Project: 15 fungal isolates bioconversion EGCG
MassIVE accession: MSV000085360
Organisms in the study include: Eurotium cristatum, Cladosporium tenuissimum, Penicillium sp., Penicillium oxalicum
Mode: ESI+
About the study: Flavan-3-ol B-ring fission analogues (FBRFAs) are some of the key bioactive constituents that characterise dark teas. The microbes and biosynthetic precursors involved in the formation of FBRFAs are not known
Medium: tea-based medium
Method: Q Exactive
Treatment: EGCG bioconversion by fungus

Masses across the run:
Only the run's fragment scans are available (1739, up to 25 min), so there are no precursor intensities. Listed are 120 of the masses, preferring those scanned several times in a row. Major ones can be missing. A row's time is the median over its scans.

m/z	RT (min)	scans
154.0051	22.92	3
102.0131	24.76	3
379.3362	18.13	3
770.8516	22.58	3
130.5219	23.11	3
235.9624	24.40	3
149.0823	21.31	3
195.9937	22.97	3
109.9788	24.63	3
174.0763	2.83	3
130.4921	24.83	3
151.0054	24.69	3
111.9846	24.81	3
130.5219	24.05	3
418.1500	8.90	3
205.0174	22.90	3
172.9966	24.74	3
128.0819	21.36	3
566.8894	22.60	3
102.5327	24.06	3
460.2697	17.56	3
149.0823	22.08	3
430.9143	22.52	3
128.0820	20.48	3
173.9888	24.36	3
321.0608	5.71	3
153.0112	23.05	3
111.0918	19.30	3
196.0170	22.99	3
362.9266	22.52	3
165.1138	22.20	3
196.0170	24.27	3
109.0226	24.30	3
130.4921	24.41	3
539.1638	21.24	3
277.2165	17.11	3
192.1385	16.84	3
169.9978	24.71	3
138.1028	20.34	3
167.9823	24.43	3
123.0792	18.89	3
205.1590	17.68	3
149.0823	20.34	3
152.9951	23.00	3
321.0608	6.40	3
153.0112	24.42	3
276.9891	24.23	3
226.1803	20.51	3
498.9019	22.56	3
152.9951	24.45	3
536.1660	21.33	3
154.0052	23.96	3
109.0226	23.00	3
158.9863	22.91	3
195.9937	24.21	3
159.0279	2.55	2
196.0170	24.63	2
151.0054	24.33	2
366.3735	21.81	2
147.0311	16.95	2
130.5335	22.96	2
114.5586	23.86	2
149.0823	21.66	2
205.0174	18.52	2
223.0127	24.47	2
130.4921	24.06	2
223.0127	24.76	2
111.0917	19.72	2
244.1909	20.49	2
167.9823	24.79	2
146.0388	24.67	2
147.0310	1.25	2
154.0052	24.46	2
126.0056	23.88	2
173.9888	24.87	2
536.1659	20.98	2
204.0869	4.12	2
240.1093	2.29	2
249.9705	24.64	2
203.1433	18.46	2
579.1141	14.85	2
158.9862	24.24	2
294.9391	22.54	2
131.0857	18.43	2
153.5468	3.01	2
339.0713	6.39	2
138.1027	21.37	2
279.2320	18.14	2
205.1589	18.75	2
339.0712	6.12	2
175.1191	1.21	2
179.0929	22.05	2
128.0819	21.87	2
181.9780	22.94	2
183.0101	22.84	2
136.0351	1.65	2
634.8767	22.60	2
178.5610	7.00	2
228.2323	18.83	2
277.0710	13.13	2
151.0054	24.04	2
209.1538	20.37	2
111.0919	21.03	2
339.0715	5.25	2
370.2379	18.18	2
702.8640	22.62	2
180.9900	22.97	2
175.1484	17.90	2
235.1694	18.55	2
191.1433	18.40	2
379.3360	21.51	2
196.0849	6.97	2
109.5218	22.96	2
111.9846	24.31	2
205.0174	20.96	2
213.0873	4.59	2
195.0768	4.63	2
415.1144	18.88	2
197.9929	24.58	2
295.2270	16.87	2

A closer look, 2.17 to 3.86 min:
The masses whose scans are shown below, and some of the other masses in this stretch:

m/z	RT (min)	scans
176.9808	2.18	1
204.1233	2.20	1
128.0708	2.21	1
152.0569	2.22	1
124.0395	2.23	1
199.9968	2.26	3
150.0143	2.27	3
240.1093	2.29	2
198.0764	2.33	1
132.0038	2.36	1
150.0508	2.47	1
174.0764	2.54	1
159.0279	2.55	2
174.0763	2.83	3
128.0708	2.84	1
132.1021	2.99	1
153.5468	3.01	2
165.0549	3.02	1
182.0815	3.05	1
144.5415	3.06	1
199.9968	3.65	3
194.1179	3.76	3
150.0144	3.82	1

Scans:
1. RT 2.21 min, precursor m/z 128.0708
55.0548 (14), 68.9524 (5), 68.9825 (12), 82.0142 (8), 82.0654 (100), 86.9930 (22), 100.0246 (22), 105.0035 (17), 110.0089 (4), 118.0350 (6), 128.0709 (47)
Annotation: C6H10NO2+; most likely C6H9NO2 as [M+H]+. No structure assigned. (p = 0.84).
Peak formulas, by exact mass:
55.0548: C4H7+ loss of C2H3NO2
82.0654: C5H8N+ loss of CH2O2
128.0709: C6H10NO2+ (precursor)
Ranked candidates for C6H9NO2 [M+H]+:
2,3,4,5-tetrahydropyridine-2-carboxylic acid, O=C(O)C1CCCC=N1 (15%)
other (85%)

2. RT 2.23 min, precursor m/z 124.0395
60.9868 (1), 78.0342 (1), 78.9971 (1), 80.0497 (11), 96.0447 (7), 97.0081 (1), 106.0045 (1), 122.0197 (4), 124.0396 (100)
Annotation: [M+H]+ of C6H5NO2, probably nicotinic acid, O=C(O)c1cccnc1. (p = 0.87).
Peak formulas, by exact mass:
78.0342: C5H4N+ loss of CH2O2
80.0497: C5H6N+ loss of CO2
96.0447: C5H6NO+ loss of CO
124.0396: C6H6NO2+ (precursor)
Ranked candidates for C6H5NO2 [M+H]+:
nicotinic acid, O=C(O)c1cccnc1 (87%)
other (13%)

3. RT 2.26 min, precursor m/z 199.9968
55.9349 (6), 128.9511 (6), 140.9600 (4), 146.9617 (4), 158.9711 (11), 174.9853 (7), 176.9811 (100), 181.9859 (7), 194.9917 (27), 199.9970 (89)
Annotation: Reads as inorganic or metal-containing ion. (p = 0.80)

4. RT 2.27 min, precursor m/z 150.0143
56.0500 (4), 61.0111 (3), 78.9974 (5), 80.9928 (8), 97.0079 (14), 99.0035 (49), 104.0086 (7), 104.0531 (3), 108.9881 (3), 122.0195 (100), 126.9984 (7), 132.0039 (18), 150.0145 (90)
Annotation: Losses from the precursor: H2O to 132.0039, CO to 122.0195.

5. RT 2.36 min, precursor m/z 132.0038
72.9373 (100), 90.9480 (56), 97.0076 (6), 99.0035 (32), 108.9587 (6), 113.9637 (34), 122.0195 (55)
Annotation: Reads as inorganic or metal-containing ion. (p = 0.80)

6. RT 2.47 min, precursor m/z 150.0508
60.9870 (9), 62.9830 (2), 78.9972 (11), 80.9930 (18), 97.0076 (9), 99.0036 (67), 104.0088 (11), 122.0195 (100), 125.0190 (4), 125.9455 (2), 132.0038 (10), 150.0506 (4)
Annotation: Losses from the precursor: C2H4 to 122.0195, C2H6O to 104.0088.

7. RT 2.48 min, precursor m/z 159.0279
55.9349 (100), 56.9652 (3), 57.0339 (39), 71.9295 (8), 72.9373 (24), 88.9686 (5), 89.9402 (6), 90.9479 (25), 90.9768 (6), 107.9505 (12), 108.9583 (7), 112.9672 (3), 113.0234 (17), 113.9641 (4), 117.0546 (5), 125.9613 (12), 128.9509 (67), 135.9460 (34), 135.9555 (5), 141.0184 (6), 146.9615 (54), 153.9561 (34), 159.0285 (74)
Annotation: Reads as inorganic or metal-containing ion. (p = 0.80)

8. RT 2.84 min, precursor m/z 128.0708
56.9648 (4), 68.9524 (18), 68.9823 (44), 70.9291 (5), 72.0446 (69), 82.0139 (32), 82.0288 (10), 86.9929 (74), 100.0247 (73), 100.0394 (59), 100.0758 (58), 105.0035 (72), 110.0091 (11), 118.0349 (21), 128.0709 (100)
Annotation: Composition C6H10NO2+; not identified further. Much of the strong signal is not assigned to this ion.

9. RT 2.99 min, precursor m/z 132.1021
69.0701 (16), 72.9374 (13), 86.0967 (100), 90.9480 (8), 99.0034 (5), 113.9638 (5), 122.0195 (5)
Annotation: Tentatively Isoleucine, CCC(C)C(N)C(=O)O or a related isomer (C6H13NO2, [M+H]+). (p = 0.61).
Peak formulas, by exact mass:
69.0701: C5H9+ loss of CH5NO2
86.0967: C5H12N+ loss of CH2O2

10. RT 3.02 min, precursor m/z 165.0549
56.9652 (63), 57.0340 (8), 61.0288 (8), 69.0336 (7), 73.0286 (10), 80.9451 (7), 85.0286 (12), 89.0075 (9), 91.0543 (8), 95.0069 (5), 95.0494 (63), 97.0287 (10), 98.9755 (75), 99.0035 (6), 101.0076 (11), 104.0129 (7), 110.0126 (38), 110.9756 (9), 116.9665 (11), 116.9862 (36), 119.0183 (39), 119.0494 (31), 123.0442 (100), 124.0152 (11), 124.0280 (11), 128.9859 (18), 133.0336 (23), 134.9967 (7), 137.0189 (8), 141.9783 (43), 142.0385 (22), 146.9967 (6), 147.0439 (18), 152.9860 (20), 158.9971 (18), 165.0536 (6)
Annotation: Composition C9H9O3+; not identified further. Much of the strong signal is not assigned to this ion.

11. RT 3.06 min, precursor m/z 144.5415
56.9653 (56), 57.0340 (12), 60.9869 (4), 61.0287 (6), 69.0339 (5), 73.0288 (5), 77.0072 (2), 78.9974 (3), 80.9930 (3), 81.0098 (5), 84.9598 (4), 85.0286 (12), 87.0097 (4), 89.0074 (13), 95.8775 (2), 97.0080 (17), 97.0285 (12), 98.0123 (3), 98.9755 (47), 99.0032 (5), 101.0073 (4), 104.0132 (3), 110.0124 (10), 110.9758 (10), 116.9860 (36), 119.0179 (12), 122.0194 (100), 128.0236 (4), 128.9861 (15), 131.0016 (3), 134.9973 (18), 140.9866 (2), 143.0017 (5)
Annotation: Not annotated.

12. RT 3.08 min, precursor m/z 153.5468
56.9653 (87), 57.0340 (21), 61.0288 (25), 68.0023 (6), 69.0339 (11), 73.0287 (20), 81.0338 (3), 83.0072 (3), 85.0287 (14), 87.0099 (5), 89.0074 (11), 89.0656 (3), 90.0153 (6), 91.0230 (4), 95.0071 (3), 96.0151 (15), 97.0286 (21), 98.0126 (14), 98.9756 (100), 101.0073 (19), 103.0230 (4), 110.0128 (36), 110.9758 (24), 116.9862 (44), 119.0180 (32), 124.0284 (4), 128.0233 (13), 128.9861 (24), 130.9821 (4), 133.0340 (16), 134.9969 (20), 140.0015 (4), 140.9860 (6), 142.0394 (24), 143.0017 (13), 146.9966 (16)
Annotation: Unassigned.

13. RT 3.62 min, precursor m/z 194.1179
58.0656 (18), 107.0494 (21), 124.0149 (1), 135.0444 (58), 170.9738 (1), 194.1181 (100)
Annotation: Tentatively (4-carboxyphenyl)methyl-trimethylazanium, C[N+](C)(C)Cc1ccc(C(=O)O)cc1 or a related isomer (C11H16NO2, [M]+). (p = 0.52).
Peak formulas, by exact mass:
58.0656: C3H8N+ loss of C8H8O2
107.0494: C7H7O+ loss of C4H9NO
135.0444: C8H7O2+ loss of C3H9N
194.1181: C11H16NO2+ (precursor)
Ranked candidates for C11H16NO2 [M]+:
(4-carboxyphenyl)methyl-trimethylazanium, C[N+](C)(C)Cc1ccc(C(=O)O)cc1 (35%)
(3-carboxyphenyl)methyl-trimethylazanium, C[N+](C)(C)Cc1cccc(C(=O)O)c1 (6%)
other (59%)

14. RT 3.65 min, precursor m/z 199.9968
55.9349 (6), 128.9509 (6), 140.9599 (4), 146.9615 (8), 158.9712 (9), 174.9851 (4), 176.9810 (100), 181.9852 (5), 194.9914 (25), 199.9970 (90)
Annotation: Reads as inorganic or metal-containing ion. (p = 0.80)

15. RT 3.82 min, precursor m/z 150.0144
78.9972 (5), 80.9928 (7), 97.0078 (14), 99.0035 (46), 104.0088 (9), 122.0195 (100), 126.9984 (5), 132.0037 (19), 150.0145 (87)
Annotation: Losses from the precursor: H2O to 132.0037, CO to 122.0195.

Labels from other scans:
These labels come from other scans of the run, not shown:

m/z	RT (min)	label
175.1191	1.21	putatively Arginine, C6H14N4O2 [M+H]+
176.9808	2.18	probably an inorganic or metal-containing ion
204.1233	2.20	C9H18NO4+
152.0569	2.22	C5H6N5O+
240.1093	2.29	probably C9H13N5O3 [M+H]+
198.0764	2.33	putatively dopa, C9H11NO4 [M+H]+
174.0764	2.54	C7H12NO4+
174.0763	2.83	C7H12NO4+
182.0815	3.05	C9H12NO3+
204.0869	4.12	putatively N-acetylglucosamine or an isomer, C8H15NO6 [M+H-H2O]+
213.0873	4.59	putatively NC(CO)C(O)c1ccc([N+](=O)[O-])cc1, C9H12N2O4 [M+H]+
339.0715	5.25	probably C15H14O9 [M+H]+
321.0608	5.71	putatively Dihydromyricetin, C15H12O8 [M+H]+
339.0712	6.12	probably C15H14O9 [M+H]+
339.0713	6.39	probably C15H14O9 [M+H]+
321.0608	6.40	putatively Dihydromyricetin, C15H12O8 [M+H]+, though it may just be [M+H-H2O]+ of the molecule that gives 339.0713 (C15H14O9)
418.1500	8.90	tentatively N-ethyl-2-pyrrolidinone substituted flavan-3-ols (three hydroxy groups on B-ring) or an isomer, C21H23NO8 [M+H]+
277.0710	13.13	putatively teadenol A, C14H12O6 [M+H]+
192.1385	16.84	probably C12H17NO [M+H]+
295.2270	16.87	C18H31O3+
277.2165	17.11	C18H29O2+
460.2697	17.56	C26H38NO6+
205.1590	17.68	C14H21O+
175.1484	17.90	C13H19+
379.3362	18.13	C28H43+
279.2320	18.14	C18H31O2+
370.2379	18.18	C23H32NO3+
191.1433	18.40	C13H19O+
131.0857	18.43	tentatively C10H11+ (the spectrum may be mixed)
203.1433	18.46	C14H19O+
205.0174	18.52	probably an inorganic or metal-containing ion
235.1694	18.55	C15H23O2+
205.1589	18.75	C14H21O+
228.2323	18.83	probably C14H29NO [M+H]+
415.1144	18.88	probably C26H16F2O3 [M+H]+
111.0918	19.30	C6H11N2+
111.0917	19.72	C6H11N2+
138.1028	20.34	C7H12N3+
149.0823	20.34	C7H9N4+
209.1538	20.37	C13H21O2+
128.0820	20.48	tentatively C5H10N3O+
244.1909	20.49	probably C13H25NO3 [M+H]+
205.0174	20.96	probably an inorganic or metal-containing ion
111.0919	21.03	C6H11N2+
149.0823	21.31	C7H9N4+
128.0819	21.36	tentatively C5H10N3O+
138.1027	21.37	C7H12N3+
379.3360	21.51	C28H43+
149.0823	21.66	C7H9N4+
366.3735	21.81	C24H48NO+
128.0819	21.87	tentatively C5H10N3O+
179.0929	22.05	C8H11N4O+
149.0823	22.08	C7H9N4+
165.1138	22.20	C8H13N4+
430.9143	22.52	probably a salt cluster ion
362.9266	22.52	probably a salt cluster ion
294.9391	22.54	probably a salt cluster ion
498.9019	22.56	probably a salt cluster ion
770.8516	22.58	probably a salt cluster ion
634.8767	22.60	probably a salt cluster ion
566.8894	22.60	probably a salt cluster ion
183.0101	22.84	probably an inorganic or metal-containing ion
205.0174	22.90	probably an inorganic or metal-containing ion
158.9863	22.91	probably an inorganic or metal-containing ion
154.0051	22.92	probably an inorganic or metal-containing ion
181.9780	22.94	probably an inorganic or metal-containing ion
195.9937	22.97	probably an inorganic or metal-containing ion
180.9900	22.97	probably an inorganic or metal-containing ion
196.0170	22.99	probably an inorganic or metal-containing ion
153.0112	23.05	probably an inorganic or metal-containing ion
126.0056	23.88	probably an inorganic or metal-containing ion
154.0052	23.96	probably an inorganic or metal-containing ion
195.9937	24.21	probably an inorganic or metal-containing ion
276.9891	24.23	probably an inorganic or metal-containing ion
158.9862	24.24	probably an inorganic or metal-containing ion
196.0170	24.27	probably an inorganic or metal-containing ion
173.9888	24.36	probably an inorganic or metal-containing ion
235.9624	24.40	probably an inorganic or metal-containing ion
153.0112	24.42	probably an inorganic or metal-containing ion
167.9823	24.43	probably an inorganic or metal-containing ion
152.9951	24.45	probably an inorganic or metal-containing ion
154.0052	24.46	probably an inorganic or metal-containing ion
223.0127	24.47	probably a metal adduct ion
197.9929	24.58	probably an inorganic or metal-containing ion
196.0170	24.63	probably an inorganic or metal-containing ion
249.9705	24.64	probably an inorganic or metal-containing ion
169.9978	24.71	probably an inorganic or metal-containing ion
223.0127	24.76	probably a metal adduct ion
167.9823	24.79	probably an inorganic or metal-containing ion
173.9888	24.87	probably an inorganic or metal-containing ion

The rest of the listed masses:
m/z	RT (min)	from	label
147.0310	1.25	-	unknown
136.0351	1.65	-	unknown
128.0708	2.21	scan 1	probably C6H9NO2 [M+H]+
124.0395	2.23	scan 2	likely nicotinic acid, C6H5NO2 [M+H]+
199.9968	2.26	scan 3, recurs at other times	probably an inorganic or metal-containing ion (perhaps background, or a peak's tail)
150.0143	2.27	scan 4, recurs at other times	unknown (perhaps background, or a peak's tail)
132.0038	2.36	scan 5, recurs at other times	probably an inorganic or metal-containing ion (perhaps background, or a peak's tail)
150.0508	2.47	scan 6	unknown
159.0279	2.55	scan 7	probably an inorganic or metal-containing ion
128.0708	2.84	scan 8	probably C6H10NO2+ (the spectrum may be mixed)
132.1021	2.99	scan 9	tentatively Isoleucine or an isomer, C6H13NO2 [M+H]+
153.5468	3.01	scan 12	unknown
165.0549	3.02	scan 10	probably C9H9O3+ (the spectrum may be mixed)
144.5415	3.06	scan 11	unknown
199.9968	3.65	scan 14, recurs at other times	probably an inorganic or metal-containing ion (perhaps background, or a peak's tail)
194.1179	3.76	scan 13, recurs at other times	tentatively (4-carboxyphenyl)methyl-trimethylazanium or an isomer, C11H16NO2 [M]+, usually a lab contaminant (perhaps background, or a peak's tail)
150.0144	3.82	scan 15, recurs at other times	unknown (perhaps background, or a peak's tail)
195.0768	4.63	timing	probably [M+H-H2O]+ of the molecule that gives 213.0873 (putatively NC(CO)C(O)c1ccc([N+](=O)[O-])cc1)
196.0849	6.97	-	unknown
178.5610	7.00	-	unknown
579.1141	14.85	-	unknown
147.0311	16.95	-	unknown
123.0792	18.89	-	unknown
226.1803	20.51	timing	probably [M+H-H2O]+ of the molecule that gives 244.1909 (C13H25NO3)
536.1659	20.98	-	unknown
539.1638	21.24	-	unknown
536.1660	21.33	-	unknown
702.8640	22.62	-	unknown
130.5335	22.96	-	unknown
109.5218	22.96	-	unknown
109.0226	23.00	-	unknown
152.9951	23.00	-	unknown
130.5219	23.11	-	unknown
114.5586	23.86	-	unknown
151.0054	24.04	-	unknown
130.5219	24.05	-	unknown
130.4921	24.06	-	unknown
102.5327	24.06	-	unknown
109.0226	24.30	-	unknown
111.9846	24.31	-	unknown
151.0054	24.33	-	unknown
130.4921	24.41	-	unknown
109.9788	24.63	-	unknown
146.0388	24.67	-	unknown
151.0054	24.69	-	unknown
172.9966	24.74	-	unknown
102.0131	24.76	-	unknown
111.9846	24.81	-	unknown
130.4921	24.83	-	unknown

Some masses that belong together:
- At 4.59 min, 2 masses probably come from one molecule, putatively NC(CO)C(O)c1ccc([N+](=O)[O-])cc1 (C9H12N2O4): 213.0873 [M+H]+ and 195.0768 [M+H-H2O]+.
- At 20.49 min, 2 masses probably come from one molecule, C13H25NO3: 244.1909 [M+H]+ and 226.1803 [M+H-H2O]+.